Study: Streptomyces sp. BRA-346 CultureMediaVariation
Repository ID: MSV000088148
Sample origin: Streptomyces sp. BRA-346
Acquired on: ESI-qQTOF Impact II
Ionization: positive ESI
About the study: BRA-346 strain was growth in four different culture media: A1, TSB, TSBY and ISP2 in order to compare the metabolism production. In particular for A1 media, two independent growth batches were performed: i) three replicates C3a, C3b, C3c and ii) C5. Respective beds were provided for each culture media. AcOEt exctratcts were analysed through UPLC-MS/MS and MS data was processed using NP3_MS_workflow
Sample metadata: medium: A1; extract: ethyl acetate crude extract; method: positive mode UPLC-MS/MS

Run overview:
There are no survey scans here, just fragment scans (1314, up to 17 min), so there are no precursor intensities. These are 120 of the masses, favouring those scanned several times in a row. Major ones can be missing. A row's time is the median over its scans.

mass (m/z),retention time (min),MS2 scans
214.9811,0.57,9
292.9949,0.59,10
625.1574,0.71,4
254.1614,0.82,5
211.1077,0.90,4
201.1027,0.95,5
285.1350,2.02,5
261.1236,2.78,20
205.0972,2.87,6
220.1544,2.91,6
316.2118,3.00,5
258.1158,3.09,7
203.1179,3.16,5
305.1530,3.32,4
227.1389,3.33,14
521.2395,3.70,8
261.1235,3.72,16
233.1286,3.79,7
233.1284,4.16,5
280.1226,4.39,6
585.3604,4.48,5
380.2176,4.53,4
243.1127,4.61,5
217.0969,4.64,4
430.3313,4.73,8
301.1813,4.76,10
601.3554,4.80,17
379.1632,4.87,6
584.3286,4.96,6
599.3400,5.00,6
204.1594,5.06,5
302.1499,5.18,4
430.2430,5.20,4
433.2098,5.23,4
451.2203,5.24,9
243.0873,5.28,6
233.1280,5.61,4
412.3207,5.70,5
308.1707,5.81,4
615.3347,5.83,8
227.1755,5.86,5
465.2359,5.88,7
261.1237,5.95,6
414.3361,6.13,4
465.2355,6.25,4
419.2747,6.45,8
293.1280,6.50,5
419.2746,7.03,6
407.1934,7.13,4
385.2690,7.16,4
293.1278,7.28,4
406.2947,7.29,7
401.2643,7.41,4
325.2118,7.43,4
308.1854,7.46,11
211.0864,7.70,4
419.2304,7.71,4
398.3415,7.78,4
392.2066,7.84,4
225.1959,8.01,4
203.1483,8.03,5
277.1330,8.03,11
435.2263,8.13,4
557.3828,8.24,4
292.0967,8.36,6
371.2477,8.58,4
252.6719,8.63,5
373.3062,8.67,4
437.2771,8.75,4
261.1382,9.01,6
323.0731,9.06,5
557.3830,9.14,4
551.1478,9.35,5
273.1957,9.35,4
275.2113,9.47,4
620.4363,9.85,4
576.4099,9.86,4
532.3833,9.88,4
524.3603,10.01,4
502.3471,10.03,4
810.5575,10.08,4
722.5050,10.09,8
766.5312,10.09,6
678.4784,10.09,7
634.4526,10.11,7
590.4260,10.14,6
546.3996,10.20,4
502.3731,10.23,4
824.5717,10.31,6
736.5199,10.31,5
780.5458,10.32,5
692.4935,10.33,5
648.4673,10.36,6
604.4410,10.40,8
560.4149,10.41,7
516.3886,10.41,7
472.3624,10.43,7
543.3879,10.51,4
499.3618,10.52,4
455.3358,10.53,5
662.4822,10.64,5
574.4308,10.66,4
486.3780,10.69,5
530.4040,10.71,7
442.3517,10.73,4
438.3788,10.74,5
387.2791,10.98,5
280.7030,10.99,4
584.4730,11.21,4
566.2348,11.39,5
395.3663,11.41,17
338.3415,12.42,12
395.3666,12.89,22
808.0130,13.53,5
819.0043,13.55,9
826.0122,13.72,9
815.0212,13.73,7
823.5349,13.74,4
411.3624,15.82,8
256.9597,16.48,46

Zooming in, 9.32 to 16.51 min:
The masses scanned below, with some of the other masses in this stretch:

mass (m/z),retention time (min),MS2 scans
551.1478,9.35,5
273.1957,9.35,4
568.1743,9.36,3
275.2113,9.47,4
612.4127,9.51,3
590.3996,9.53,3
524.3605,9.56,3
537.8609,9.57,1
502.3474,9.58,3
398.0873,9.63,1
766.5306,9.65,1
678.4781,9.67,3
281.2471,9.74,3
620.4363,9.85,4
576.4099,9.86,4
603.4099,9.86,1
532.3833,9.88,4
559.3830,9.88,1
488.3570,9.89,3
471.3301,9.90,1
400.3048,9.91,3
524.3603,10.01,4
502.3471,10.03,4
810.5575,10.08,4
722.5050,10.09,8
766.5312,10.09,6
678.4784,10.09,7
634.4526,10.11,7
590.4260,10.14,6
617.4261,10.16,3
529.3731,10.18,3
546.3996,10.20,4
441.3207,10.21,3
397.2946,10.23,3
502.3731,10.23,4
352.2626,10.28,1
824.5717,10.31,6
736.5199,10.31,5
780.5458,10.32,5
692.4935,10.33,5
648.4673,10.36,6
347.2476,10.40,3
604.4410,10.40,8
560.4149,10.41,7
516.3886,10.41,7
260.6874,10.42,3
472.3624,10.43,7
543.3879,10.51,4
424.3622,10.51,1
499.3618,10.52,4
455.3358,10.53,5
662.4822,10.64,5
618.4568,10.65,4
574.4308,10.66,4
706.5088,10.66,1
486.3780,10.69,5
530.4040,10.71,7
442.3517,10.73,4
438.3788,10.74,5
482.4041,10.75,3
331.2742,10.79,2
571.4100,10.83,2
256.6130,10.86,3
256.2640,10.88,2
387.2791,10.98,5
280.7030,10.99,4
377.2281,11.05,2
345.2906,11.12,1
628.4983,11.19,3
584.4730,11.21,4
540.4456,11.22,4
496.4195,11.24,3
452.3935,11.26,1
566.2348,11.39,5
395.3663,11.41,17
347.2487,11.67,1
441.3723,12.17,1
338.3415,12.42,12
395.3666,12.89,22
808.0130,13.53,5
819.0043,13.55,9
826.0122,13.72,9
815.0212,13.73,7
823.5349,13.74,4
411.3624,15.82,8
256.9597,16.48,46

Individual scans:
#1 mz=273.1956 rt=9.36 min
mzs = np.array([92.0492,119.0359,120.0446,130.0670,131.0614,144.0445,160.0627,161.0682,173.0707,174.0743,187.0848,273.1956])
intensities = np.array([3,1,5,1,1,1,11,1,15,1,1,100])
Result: [M+H]+ of C17H24N2O, probably 2-nonyl-3H-quinazolin-4-one, CCCCCCCCCc1nc2ccccc2c(=O)[nH]1. Likely class: Diazanaphthalenes.
Candidates for C17H24N2O [M+H]+, with the chance of each: 2-nonyl-3H-quinazolin-4-one, CCCCCCCCCc1nc2ccccc2c(=O)[nH]1 72%; none of these 28%
Annotated peaks: 92.0492 C6H6N+ loss of C11H19NO; 120.0446 C7H6NO+ loss of C10H19N; 144.0445 C9H6NO+ loss of C8H19N; 160.0627 C9H8N2O+•; 173.0707 C10H9N2O+ (*CCc1nc2ccccc2c(=O)[nH]1); 273.1956 precursor

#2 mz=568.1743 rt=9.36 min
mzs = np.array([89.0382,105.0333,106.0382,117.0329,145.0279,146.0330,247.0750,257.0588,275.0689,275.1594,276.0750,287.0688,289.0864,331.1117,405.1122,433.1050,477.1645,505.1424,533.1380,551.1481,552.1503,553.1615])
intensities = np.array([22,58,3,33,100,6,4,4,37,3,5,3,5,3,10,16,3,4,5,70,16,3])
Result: Ion formula probably C36H26NO6+. Another ion of the same compound would help confirm this.
Annotated peaks: 89.0382 C7H5+; 105.0333 C7H5O+; 117.0329 C8H5O+; 145.0279 C9H5O2+; 247.0750 C17H11O2+; 275.0689 C18H11O3+; 289.0864 C19H13O3+; 405.1122 C27H17O4+ loss of C9H9NO2; 433.1050 C28H17O5+ loss of C8H9NO; 505.1424 C35H21O4+ loss of CH5NO2; 533.1380 C36H21O5+ loss of H2O + NH3; 551.1481 C36H23O6+ loss of NH3

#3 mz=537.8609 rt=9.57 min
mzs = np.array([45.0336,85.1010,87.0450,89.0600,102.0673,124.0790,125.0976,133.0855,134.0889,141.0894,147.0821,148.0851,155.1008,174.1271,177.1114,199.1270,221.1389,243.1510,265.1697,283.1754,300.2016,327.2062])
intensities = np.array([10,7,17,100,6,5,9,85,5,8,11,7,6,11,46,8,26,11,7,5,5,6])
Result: Fragments with one fitting formula: 174.1271 C12H16N+, 89.0600 C4H9O2+, 87.0450 C4H7O2+, 85.1010 C6H13+, 45.0336 C2H5O+. Often a marker: 89.0600 (polyethylene glycol unit); isomers are possible. Formula: undetermined. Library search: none.

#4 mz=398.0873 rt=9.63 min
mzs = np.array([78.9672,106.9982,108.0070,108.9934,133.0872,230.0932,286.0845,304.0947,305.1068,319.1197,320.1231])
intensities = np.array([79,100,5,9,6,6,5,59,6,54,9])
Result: Candidate ion formulas, none certain: C21H20NO3S2+, score 0.54. If right, neutral C21H19NO3S2, [M+H]+. Assuming C21H20NO3S2+: peaks explained: 106.9982 C3H7S2+, 78.9672 CH3S2+. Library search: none.

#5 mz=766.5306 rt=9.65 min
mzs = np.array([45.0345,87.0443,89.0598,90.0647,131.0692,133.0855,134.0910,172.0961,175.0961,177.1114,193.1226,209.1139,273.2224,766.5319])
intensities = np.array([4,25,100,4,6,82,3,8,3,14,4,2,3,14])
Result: Tentatively CCCCCCCCCc1ccc(OCCOCCOCCOCCOCCOCCOCCOCCOCCOCCOCCOCCO)cc1 (C39H72O13, [M+NH4]+).
Candidates for C39H72O13 [M+NH4]+, with the chance of each: CCCCCCCCCc1ccc(OCCOCCOCCOCCOCCOCCOCCOCCOCCOCCOCCOCCO)cc1 53%; none of these 47%
Annotated peaks: 87.0443 C4H7O2+; 89.0598 C4H9O2+; 133.0855 C6H13O3+; 172.0961 C8H14NO3+; 177.1114 C8H17O4+; 193.1226 C12H17O2+; 766.5319 precursor

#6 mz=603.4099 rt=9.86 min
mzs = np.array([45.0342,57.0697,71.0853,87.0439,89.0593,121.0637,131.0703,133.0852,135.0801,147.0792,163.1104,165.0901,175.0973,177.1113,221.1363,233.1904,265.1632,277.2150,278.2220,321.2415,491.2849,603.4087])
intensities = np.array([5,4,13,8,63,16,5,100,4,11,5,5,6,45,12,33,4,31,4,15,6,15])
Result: Tentatively Igepal CA, CC(C)(C)CC(C)(C)c1ccc(OCCOCCOCCOCCOCCOCCOCCOCCOCCO)cc1 (C32H58O10, [M+H]+). Likely class: Benzene and substituted derivatives.
Candidates for C32H58O10 [M+H]+, with the chance of each: Igepal CA, CC(C)(C)CC(C)(C)c1ccc(OCCOCCOCCOCCOCCOCCOCCOCCOCCO)cc1 55%; none of these 45%
Annotated peaks: 45.0342 C2H5O+; 71.0853 C5H11+; 87.0439 C4H7O2+; 89.0593 C4H9O2+; 131.0703 C6H11O3+; 133.0852 C6H13O3+; 165.0901 C10H13O2+; 175.0973 C8H15O4+; 177.1113 C8H17O4+; 233.1904 C16H25O+; 277.2150 C18H29O2+; 321.2415 C20H33O3+; 491.2849 C24H43O10+ loss of C8H16; 603.4087 precursor

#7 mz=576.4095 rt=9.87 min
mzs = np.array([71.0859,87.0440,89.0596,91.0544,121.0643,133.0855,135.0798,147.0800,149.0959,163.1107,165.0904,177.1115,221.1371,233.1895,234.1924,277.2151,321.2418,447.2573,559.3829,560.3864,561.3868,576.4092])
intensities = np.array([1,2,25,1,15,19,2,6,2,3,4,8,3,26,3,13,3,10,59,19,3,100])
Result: [M+NH4]+ of C30H54O9, probably Anapoe-X-114, CC(C)(C)CC(C)(C)c1ccc(OCCOCCOCCOCCOCCOCCOCCOCCO)cc1. Likely class: Benzene and substituted derivatives.
Candidates for C30H54O9 [M+NH4]+, with the chance of each: Anapoe-X-114, CC(C)(C)CC(C)(C)c1ccc(OCCOCCOCCOCCOCCOCCOCCOCCO)cc1 75%; CCCCCCCCc1ccc(OCCOCCOCCOCCOCCOCCOCCOCCO)cc1 4%; none of these 21%
Annotated peaks: 89.0596 C4H9O2+ (*CCOCCO); 121.0643 C8H9O+; 133.0855 C6H13O3+ (*CCOCCOCCO); 135.0798 C9H11O+; 147.0800 C10H11O+; 163.1107 C11H15O+; 165.0904 C10H13O2+; 177.1115 C8H17O4+ (*CCOCCOCCOCCO); 221.1371 C10H21O5+ (*CCOCCOCCOCCOCCO); 233.1895 C16H25O+ (*CCOc1ccc(C(C)(C)CC(C)(C)C)cc1); 277.2151 C18H29O2+ (*CCOCCOc1ccc(C(C)(C)CC(C)(C)C)cc1); 447.2573 C22H39O9+ (*c1ccc(OCCOCCOCCOCCOCCOCCOCCOCCO)cc1); 559.3829 C30H55O9+ loss of NH3; 576.4092 precursor

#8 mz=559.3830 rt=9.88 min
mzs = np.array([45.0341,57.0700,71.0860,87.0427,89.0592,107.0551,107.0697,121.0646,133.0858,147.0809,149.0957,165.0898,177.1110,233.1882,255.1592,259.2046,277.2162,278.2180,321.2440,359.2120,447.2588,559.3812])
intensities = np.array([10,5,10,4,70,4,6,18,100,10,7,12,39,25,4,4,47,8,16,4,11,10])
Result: Appears at about the same time as scan 7, and the two masses fit one molecule, C30H54O9, as [M+NH4]+ there and [M+H]+ here. Tentatively Anapoe-X-114, CC(C)(C)CC(C)(C)c1ccc(OCCOCCOCCOCCOCCOCCOCCOCCO)cc1 or a related isomer (C30H54O9, [M+H]+). Likely class: Benzene and substituted derivatives.
Candidates for C30H54O9 [M+H]+, with the chance of each: Anapoe-X-114, CC(C)(C)CC(C)(C)c1ccc(OCCOCCOCCOCCOCCOCCOCCOCCO)cc1 41%; none of these 59%
Annotated peaks: 45.0341 C2H5O+; 57.0700 C4H9+; 71.0860 C5H11+; 89.0592 C4H9O2+; 107.0697 C4H11O3+; 121.0646 C8H9O+; 133.0858 C6H13O3+; 147.0809 C10H11O+; 149.0957 C10H13O+; 255.1592 C14H23O4+; 277.2162 C18H29O2+; 321.2440 C20H33O3+; 447.2588 C22H39O9+ loss of C8H16; 559.3812 precursor

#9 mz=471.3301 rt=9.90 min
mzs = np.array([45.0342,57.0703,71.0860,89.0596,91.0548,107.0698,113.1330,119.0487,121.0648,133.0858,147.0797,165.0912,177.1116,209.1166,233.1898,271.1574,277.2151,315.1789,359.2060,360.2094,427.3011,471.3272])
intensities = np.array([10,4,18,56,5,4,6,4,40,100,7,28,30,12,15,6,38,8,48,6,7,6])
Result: Tentatively CC(C)(C)CC(C)(C)c1ccc(OCCOCCOCCOCCOCCOCCO)cc1 (C26H46O7, [M+H]+). Likely class: Benzene and substituted derivatives.
Candidates for C26H46O7 [M+H]+, with the chance of each: CC(C)(C)CC(C)(C)c1ccc(OCCOCCOCCOCCOCCOCCO)cc1 70%; none of these 30%
Annotated peaks: 45.0342 C2H5O+; 57.0703 C4H9+; 71.0860 C5H11+; 91.0548 C7H7+; 113.1330 C8H17+; 119.0487 C8H7O+; 121.0648 C8H9O+; 147.0797 C10H11O+; 165.0912 C10H13O2+; 209.1166 C12H17O3+; 233.1898 C16H25O+; 277.2151 C18H29O2+ loss of C8H18O5; 315.1789 C16H27O6+ loss of C10H20O; 359.2060 C18H31O7+ loss of C8H16; 471.3272 precursor

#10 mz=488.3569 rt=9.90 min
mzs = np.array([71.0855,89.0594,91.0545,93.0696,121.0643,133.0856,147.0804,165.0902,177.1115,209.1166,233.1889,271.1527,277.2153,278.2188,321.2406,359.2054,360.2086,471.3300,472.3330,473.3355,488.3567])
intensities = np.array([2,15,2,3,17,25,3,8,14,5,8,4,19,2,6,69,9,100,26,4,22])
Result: Elutes with scan 9, and together they fit one molecule, C26H46O7, as [M+H]+ there and [M+NH4]+ here. [M+NH4]+ of C26H46O7, probably CC(C)(C)CC(C)(C)c1ccc(OCCOCCOCCOCCOCCOCCO)cc1. Likely class: Benzene and substituted derivatives.
Candidates for C26H46O7 [M+NH4]+, with the chance of each: CC(C)(C)CC(C)(C)c1ccc(OCCOCCOCCOCCOCCOCCO)cc1 77%; none of these 23%
Annotated peaks: 121.0643 C8H9O+; 165.0902 C10H13O2+; 209.1166 C12H17O3+; 233.1889 C16H25O+ (*CCOc1ccc(C(C)(C)CC(C)(C)C)cc1); 359.2054 C18H31O7+ (*c1ccc(OCCOCCOCCOCCOCCOCCO)cc1); 471.3300 C26H47O7+ loss of NH3; 488.3567 precursor

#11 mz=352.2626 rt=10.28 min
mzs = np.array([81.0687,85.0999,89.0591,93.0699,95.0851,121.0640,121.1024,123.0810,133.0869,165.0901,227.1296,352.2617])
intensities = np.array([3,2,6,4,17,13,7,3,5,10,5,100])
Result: Ion formula C24H34NO+; adduct and structure open. This scan alone may not settle the call.
Annotated peaks: 93.0699 C7H9+; 95.0851 C7H11+; 121.0640 C8H9O+; 123.0810 C8H11O+; 227.1296 C15H17NO+•; 352.2617 precursor

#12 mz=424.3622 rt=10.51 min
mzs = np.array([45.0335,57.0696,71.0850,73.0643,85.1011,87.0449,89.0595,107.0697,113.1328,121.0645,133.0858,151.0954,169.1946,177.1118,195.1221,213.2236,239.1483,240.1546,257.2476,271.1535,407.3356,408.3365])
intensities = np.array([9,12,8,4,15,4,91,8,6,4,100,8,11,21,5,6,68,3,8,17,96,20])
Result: [M+NH4]+ of C22H46O6; probably Laureth-5, CCCCCCCCCCCCOCCOCCOCCOCCOCCO or a near isomer. Likely class: Organooxygen compounds.
Annotated peaks: 45.0335 C2H5O+; 57.0696 C4H9+; 71.0850 C5H11+; 73.0643 C4H9O+; 85.1011 C6H13+; 87.0449 C4H7O2+; 107.0697 C4H11O3+; 113.1328 C8H17+; 121.0645 C8H9O+; 169.1946 C12H25+; 195.1221 C8H19O5+; 239.1483 C10H23O6+ loss of C12H27N; 407.3356 C22H47O6+ loss of NH3

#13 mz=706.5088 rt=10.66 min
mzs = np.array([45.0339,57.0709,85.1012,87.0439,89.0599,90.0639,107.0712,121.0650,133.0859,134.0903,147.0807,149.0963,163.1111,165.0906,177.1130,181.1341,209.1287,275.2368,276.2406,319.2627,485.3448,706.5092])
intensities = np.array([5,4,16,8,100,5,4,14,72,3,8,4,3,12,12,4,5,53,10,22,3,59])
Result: Ion C37H72NO11+, likely [M+NH4]+ of C37H68O11; structure open.
Candidates for C37H68O11 [M+NH4]+, with the chance of each: CCCCCCCCCCCc1ccc(OCCOCCOCCOCCOCCOCCOCCOCCOCCOCCO)cc1 (in silico) 15%; none of these 85%
Annotated peaks: 45.0339 C2H5O+; 85.1012 C6H13+; 87.0439 C4H7O2+; 121.0650 C8H9O+; 147.0807 C10H11O+; 165.0906 C10H13O2+; 275.2368 C19H31O+; 319.2627 C21H35O2+; 706.5092 precursor

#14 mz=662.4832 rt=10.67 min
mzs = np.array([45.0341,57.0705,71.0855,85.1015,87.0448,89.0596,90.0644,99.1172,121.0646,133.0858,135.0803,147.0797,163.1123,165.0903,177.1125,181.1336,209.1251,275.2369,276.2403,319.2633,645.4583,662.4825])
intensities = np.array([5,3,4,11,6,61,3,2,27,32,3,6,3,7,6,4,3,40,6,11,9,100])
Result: Level 3: related to the [M+NH4]+ ion of Nonoxynol-9, CCCCCCCCCc1ccc(OCCOCCOCCOCCOCCOCCOCCOCCOCCO)cc1, with +C2H4 (+28.0313 Da). Likely C35H64O10, observed as [M+NH4]+. Treat the relationship as a lead only.
Annotated peaks: 57.0705 C4H9+; 71.0855 C5H11+; 85.1015 C6H13+; 87.0448 C4H7O2+; 99.1172 C7H15+; 121.0646 C8H9O+; 135.0803 C9H11O+; 147.0797 C10H11O+; 163.1123 C11H15O+; 165.0903 C10H13O2+; 275.2369 C19H31O+; 319.2633 C21H35O2+; 645.4583 C35H65O10+ loss of NH3; 662.4825 precursor

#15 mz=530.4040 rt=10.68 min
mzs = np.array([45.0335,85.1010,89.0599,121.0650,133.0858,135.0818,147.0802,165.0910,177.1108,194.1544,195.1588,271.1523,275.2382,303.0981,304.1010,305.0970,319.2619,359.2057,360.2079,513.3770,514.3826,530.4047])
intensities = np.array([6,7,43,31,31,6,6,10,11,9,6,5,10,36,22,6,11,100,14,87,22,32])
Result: Ion C29H56NO7+, likely [M+NH4]+ of C29H52O7; structure open.
Candidates for C29H52O7 [M+NH4]+, with the chance of each: CCCCCCCCCCCc1ccc(OCCOCCOCCOCCOCCOCCO)cc1 (in silico) 13%; CCCCCCCCC(C)(C)c1ccc(OCCOCCOCCOCCOCCOCCO)cc1 (in silico) 6%; none of these 81%
Annotated peaks: 45.0335 C2H5O+; 85.1010 C6H13+; 121.0650 C8H9O+; 147.0802 C10H11O+; 165.0910 C10H13O2+; 194.1544 C12H20NO+; 275.2382 C19H31O+; 359.2057 C18H31O7+ loss of C11H25N; 513.3770 C29H53O7+ loss of NH3; 530.4047 precursor

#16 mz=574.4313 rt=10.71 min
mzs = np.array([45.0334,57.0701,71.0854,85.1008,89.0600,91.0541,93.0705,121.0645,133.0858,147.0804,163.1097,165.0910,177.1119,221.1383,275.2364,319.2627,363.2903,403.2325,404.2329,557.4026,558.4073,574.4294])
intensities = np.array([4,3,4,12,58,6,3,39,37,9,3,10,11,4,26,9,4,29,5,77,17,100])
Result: Ion C31H60NO8+, likely [M+NH4]+ of C31H56O8; structure open.
Candidates for C31H56O8 [M+NH4]+, with the chance of each: CCCCCCCCCCCc1ccc(OCCOCCOCCOCCOCCOCCOCCO)cc1 (in silico) 15%; none of these 85%
Annotated peaks: 45.0334 C2H5O+; 57.0701 C4H9+; 71.0854 C5H11+; 85.1008 C6H13+; 91.0541 C7H7+; 93.0705 C7H9+; 121.0645 C8H9O+; 147.0804 C10H11O+; 165.0910 C10H13O2+; 275.2364 C19H31O+; 403.2325 C20H35O8+ loss of C11H25N; 557.4026 C31H57O8+ loss of NH3; 574.4294 precursor

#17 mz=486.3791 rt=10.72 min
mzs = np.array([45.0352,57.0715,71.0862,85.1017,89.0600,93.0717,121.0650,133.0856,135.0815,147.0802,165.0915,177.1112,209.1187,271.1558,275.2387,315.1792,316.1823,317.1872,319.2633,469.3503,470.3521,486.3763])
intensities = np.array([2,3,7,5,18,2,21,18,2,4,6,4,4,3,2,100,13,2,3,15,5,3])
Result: Ion C27H52NO6+, likely [M+NH4]+ of C27H48O6; structure open.
Annotated peaks: 71.0862 C5H11+; 85.1017 C6H13+; 121.0650 C8H9O+; 165.0915 C10H13O2+; 315.1792 C16H27O6+ loss of C11H25N; 469.3503 C27H49O6+ loss of NH3; 486.3763 precursor

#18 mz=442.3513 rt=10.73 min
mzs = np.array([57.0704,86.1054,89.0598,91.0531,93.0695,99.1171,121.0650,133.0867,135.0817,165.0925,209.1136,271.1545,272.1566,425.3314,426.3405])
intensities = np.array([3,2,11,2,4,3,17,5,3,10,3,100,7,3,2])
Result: Ion C25H48NO5+, likely [M+NH4]+ of C25H44O5; structure open.
Annotated peaks: 93.0695 C7H9+; 121.0650 C8H9O+; 271.1545 C14H23O5+ loss of C11H25N

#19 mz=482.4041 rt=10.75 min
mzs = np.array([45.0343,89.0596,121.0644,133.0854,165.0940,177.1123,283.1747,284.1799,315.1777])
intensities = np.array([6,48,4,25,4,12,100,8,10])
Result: Ion C25H56NO7+, likely [M+NH4]+ of C25H52O7; structure open. Likely class: Organooxygen compounds.
Candidates for C25H52O7 [M+NH4]+, with the chance of each: CCCCCCCCCCCCCOCCOCCOCCOCCOCCOCCO 28%; CCCCCCCCCCCC(C)OCCOCCOCCOCCOCCOCCO (in silico) 6%; none of these 66%
Annotated peaks: 45.0343 C2H5O+; 121.0644 C8H9O+; 283.1747 C12H27O7+ loss of C13H29N

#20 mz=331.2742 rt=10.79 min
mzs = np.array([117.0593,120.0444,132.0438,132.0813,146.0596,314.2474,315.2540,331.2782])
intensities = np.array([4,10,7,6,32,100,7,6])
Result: Ion formula C21H35N2O+; adduct and structure open.
Candidates, with the chance of each: CCCCCCCCCCCCCC1NC(=O)c2ccccc2N1 as [M+H]+ (in silico) 14%; N-(4-dodecylphenyl)prop-2-ynamide, C#CC(=O)Nc1ccc(CCCCCCCCCCCC)cc1 as [M+NH4]+ 3%; none of these 83%
Annotated peaks: 120.0444 C7H6NO+; 132.0438 C8H6NO+ loss of C13H29N; 132.0813 C9H10N+ loss of C12H25NO; 146.0596 C9H8NO+ loss of C12H27N; 314.2474 C21H32NO+ loss of NH3; 331.2782 precursor

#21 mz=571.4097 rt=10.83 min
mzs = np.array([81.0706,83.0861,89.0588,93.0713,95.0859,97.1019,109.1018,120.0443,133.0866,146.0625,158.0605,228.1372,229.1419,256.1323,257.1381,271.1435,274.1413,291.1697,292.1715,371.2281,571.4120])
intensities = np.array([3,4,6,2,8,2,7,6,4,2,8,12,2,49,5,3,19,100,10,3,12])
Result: Fragments with one fitting formula: 109.1018 C8H13+, 95.0859 C7H11+, 89.0588 C4H9O2+. Formula: undetermined. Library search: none.

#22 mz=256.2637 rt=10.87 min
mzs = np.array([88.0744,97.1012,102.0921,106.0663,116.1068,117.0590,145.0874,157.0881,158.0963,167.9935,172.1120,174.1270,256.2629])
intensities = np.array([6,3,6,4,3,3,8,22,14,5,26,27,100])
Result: Ion formula probably C16H34NO+. The call may need more than this one scan.

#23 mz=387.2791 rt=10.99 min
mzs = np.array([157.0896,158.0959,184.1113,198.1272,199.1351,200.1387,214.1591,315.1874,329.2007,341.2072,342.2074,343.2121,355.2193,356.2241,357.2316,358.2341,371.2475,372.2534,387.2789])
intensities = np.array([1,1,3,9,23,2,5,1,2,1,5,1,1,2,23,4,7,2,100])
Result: Precursor ion composition C27H35N2+; no structure assigned.
Annotated peaks: 184.1113 C13H14N+; 198.1272 C14H16N+ loss of C13H19N; 199.1351 C14H17N+•; 214.1591 C15H20N+ loss of C12H15N; 329.2007 C23H25N2+ loss of C4H10; 357.2316 C25H29N2+ loss of C2H6; 371.2475 C26H31N2+ loss of CH4; 387.2789 precursor

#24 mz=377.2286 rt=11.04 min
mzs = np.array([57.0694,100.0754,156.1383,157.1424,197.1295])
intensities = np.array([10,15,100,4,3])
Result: Candidate ion formulas, none certain: C17H33N2O7+, score 0.55. Assuming C17H33N2O7+: fragment formulas: 156.1383 C9H18NO+, 100.0754 C5H10NO+, 57.0694 C4H9+. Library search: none.

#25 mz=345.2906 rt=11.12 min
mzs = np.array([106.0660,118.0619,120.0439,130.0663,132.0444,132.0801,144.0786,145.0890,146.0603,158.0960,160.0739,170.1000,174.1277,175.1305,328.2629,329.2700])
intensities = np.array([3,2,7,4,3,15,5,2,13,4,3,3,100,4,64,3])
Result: Ion formula probably C22H37N2O+.
Annotated peaks: 120.0439 C7H6NO+; 132.0801 C9H10N+; 146.0603 C9H8NO+ loss of C13H29N; 174.1277 C12H16N+ loss of C10H21NO; 328.2629 C22H34NO+ loss of NH3

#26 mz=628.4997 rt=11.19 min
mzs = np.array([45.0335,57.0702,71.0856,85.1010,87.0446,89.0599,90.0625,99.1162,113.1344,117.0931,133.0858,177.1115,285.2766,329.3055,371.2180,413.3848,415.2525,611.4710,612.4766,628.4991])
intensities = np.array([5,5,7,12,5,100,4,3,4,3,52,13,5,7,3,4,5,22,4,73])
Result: Tentatively CCCCCCCCCCCCCCOCCOCCOCCOCCOCCOCCOCCOCCOCCO or a related isomer (C32H66O10, [M+NH4]+). Likely class: Organooxygen compounds.
Annotated peaks: 45.0335 C2H5O+; 57.0702 C4H9+; 71.0856 C5H11+; 85.1010 C6H13+; 87.0446 C4H7O2+; 89.0599 C4H9O2+; 133.0858 C6H13O3+; 177.1115 C8H17O4+; 329.3055 C20H41O3+; 415.2525 C18H39O10+; 611.4710 C32H67O10+ loss of NH3; 628.4991 precursor

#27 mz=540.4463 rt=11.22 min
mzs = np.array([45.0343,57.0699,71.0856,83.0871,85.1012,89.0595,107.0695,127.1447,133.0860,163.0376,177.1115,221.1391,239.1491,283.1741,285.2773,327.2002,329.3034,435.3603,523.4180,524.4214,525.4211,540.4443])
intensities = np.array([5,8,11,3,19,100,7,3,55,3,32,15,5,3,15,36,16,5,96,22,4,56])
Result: Ion C28H62NO8+, likely [M+NH4]+ of C28H58O8; structure open. Likely class: Organooxygen compounds.
Candidates for C28H58O8 [M+NH4]+, with the chance of each: CCCCCCCCCCCCCCOCCOCCOCCOCCOCCOCCOCCO 52%; none of these 48%
Annotated peaks: 45.0343 C2H5O+; 57.0699 C4H9+; 71.0856 C5H11+; 85.1012 C6H13+; 107.0695 C4H11O3+; 239.1491 C10H23O6+; 285.2773 C18H37O2+; 327.2002 C14H31O8+; 523.4180 C28H59O8+ loss of NH3; 540.4443 precursor

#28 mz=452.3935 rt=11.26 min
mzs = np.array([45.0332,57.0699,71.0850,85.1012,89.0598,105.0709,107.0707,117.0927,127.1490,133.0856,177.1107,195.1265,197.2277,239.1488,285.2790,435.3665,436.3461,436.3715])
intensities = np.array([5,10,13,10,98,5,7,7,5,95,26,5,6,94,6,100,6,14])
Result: [M+NH4]+ of C24H50O6; probably CCCCCCCCCCCCCCOCCOCCOCCOCCOCCO or a near isomer. Likely class: Organooxygen compounds.
Annotated peaks: 45.0332 C2H5O+; 57.0699 C4H9+; 71.0850 C5H11+; 85.1012 C6H13+; 105.0709 C8H9+; 107.0707 C4H11O3+; 127.1490 C9H19+; 239.1488 C10H23O6+; 435.3665 C24H51O6+ loss of NH3

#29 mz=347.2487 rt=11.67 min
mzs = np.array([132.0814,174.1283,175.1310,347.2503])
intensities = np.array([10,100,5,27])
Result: Ion formula C24H31N2+; adduct and structure open.
Annotated peaks: 132.0814 C9H10N+; 174.1283 C12H16N+ loss of C12H15N; 347.2503 precursor

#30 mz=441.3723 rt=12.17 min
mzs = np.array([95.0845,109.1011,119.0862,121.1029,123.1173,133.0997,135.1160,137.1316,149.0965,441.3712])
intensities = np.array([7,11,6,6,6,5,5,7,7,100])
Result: Ion C30H49O2+, likely [M+H]+ of C30H48O2; structure open. Likely class: Prenol lipids.
Candidates for C30H48O2 [M+H]+, with the chance of each: 11-oxo-beta-amyrin, CC1(C)CCC2(C)CCC3(C)C(=CC(=O)C4C5(C)CCC(O)C(C)(C)C5CCC43C)C2C1 6%; 11-oxo-alpha-amyrin, CC1CCC2(C)CCC3(C)C(=CC(=O)C4C5(C)CCC(O)C(C)(C)C5CCC43C)C2C1C 4%; none of these 90%
Annotated peaks: 109.1011 C8H13+; 119.0862 C9H11+; 123.1173 C9H15+; 135.1160 C10H15+; 137.1316 C10H17+; 149.0965 C10H13O+; 441.3712 precursor

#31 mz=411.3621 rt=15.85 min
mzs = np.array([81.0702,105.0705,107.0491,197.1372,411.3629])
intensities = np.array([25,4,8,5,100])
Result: Ion formula probably C29H47O+.
Candidates for C29H46O [M+H]+, with the chance of each: Stigmasta-3,5-dien-7-one, CCC(CCC(C)C1CCC2C3C(=O)C=C4C=CCCC4(C)C3CCC12C)C(C)C 27%; CCCCCC1CCC(C2CCC3CC(c4ccc(OCC)cc4)CCC3C2)CC1 7%; Calysterol, CC(C)C1=C(CC(C)C2CCC3C4CC=C5CC(O)CCC5(C)C4CCC23C)C1C 4%; CCCCCC1CCC(c2ccc(OCC=CC3CCC(CCC)CC3)cc2)CC1 4%; none of these 58%
Annotated peaks: 81.0702 C6H9+; 105.0705 C8H9+; 107.0491 C7H7O+; 411.3629 precursor

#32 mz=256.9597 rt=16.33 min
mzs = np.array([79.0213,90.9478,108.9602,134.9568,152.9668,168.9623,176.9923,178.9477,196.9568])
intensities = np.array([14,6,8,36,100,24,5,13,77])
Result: Likely inorganic or metal-containing ion.

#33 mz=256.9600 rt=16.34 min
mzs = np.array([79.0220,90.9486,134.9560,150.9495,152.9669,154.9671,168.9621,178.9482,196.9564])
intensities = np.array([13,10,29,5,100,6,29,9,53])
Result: Likely inorganic or metal-containing ion.

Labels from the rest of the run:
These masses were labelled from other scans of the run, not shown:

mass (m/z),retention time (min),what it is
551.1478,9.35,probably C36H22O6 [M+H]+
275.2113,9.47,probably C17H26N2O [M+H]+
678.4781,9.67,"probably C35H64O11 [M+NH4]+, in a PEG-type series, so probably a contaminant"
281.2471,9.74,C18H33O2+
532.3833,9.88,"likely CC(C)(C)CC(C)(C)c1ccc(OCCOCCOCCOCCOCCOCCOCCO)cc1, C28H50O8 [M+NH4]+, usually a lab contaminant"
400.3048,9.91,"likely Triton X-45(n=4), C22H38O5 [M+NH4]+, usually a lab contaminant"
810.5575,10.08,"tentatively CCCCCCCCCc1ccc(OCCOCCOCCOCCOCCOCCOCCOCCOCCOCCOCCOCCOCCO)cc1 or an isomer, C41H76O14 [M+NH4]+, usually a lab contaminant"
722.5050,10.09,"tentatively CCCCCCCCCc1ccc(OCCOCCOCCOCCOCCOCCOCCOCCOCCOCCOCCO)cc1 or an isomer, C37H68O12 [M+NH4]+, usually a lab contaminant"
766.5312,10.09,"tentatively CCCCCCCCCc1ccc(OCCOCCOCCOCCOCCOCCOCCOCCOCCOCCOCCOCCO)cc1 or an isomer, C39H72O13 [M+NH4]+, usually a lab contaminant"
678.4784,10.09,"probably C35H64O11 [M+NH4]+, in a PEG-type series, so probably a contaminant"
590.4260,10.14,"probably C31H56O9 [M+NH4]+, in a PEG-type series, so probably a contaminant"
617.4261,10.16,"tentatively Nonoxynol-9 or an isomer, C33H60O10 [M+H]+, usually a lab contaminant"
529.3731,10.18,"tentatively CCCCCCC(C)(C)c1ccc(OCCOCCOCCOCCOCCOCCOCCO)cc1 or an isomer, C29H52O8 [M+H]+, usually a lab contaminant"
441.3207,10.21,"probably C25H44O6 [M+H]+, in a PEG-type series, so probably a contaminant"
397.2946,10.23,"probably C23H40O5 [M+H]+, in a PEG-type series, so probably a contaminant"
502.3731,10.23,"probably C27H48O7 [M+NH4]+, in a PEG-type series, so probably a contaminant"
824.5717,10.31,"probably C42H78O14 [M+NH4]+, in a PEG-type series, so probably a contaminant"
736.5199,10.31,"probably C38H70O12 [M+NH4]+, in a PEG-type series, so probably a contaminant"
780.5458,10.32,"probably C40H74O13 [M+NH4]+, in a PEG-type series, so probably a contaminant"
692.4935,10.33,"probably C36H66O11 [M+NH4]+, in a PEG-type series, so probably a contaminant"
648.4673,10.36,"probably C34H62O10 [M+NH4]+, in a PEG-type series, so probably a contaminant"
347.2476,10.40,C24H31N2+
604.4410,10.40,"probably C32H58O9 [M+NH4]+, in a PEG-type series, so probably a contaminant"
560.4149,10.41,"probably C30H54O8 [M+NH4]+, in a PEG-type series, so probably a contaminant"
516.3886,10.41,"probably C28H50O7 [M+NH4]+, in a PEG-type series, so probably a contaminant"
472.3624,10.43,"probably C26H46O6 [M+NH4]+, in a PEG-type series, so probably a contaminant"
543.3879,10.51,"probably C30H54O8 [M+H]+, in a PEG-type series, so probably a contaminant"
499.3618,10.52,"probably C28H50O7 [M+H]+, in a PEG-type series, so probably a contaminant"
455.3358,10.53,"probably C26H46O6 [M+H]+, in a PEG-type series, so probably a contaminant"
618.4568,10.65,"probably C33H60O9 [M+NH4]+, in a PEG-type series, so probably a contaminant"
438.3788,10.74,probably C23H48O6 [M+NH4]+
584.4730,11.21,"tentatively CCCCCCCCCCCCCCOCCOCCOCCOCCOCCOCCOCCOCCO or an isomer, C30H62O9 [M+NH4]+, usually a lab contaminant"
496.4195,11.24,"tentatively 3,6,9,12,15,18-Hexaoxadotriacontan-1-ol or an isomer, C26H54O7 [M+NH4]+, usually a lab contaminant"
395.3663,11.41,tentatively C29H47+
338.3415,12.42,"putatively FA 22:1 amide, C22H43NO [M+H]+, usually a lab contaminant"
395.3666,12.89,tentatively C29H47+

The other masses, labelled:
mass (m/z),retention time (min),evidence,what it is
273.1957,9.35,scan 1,"likely 2-nonyl-3H-quinazolin-4-one, C17H24N2O [M+H]+"
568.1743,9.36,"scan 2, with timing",probably [M+NH4]+ of the molecule that gives 551.1478 (C36H22O6)
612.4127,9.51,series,"probably an ethoxylated polymer, in a series 44.026 Da apart in neutral mass"
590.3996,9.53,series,"probably an ethoxylated polymer, in a series 44.026 Da apart in neutral mass"
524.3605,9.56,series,"probably an ethoxylated polymer, in a series 44.026 Da apart in neutral mass"
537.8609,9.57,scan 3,no label
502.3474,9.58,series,"probably an ethoxylated polymer, in a series 44.026 Da apart in neutral mass"
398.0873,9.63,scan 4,no label
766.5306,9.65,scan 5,"tentatively CCCCCCCCCc1ccc(OCCOCCOCCOCCOCCOCCOCCOCCOCCOCCOCCOCCO)cc1, C39H72O13 [M+NH4]+, usually a lab contaminant"
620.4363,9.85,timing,"probably [M+NH4]+ of the molecule that gives 603.4099 (tentatively Igepal CA), usually a lab contaminant"
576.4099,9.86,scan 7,"likely Anapoe-X-114, C30H54O9 [M+NH4]+, usually a lab contaminant"
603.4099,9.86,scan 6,"tentatively Igepal CA, C32H58O10 [M+H]+, usually a lab contaminant"
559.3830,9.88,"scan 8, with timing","probably [M+H]+ of the molecule that gives 576.4099 (likely Anapoe-X-114), usually a lab contaminant"
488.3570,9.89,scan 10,"likely CC(C)(C)CC(C)(C)c1ccc(OCCOCCOCCOCCOCCOCCO)cc1, C26H46O7 [M+NH4]+, usually a lab contaminant"
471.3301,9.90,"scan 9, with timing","probably [M+H]+ of the molecule that gives 488.3570 (C26H46O7), usually a lab contaminant"
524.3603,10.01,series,"probably an ethoxylated polymer, in a series 44.026 Da apart in neutral mass"
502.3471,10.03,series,"probably an ethoxylated polymer, in a series 44.026 Da apart in neutral mass"
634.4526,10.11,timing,"probably [M+NH4]+ of the molecule that gives 617.4261 (tentatively Nonoxynol-9 or an isomer), usually a lab contaminant"
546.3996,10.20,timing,"probably [M+NH4]+ of the molecule that gives 529.3731 (C29H52O8), usually a lab contaminant"
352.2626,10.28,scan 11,probably C24H34NO+
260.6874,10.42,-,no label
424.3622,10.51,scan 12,"likely Laureth-5 or an isomer, C22H46O6 [M+NH4]+, usually a lab contaminant"
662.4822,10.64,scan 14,"probably C35H64O10 [M+NH4]+, in a PEG-type series, so probably a contaminant"
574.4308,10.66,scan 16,"probably C31H56O8 [M+NH4]+, in a PEG-type series, so probably a contaminant"
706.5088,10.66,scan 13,"probably C37H68O11 [M+NH4]+, in a PEG-type series, so probably a contaminant"
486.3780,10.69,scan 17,"probably C27H48O6 [M+NH4]+, in a PEG-type series, so probably a contaminant"
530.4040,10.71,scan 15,"probably C29H52O7 [M+NH4]+, in a PEG-type series, so probably a contaminant"
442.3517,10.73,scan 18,"probably C25H44O5 [M+NH4]+, in a PEG-type series, so probably a contaminant"
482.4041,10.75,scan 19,probably C25H52O7 [M+NH4]+
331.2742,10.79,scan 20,C21H35N2O+
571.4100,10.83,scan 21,no label
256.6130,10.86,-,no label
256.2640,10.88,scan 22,tentatively C16H34NO+
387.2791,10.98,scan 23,C27H35N2+
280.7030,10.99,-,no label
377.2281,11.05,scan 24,no label
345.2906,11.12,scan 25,tentatively C22H37N2O+
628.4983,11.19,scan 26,"tentatively CCCCCCCCCCCCCCOCCOCCOCCOCCOCCOCCOCCOCCOCCO or an isomer, C32H66O10 [M+NH4]+, usually a lab contaminant"
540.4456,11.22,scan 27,"probably C28H58O8 [M+NH4]+, in a PEG-type series, so probably a contaminant"
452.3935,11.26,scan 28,"likely CCCCCCCCCCCCCCOCCOCCOCCOCCOCCO or an isomer, C24H50O6 [M+NH4]+, usually a lab contaminant"
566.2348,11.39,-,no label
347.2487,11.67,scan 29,C24H31N2+
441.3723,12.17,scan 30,probably C30H48O2 [M+H]+
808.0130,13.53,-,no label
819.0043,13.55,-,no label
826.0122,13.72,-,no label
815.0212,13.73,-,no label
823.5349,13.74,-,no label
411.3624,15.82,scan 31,tentatively C29H47O+
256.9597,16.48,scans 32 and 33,probably an inorganic or metal-containing ion

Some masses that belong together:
- At 9.35 min, 2 masses probably come from one molecule, C36H22O6: 551.1478 [M+H]+ and 568.1743 [M+NH4]+.
- At 9.86 min, 2 masses probably come from one molecule, likely Anapoe-X-114 (C30H54O9), usually a lab contaminant: 576.4099 [M+NH4]+ and 559.3830 [M+H]+.
- At 9.86 min, 2 masses probably come from one molecule, tentatively Igepal CA (C32H58O10), usually a lab contaminant: 603.4099 [M+H]+ and 620.4363 [M+NH4]+.
- At 9.89 min, 2 masses probably come from one molecule, likely CC(C)(C)CC(C)(C)c1ccc(OCCOCCOCCOCCOCCOCCO)cc1 (C26H46O7), usually a lab contaminant: 488.3570 [M+NH4]+ and 471.3301 [M+H]+.
- At 10.16 min, 2 masses probably come from one molecule, tentatively Nonoxynol-9 or an isomer (C33H60O10), usually a lab contaminant: 617.4261 [M+H]+ and 634.4526 [M+NH4]+.
- At 10.18 min, 2 masses probably come from one molecule, tentatively CCCCCCC(C)(C)c1ccc(OCCOCCOCCOCCOCCOCCOCCO)cc1 or an isomer (C29H52O8), usually a lab contaminant: 529.3731 [M+H]+ and 546.3996 [M+NH4]+.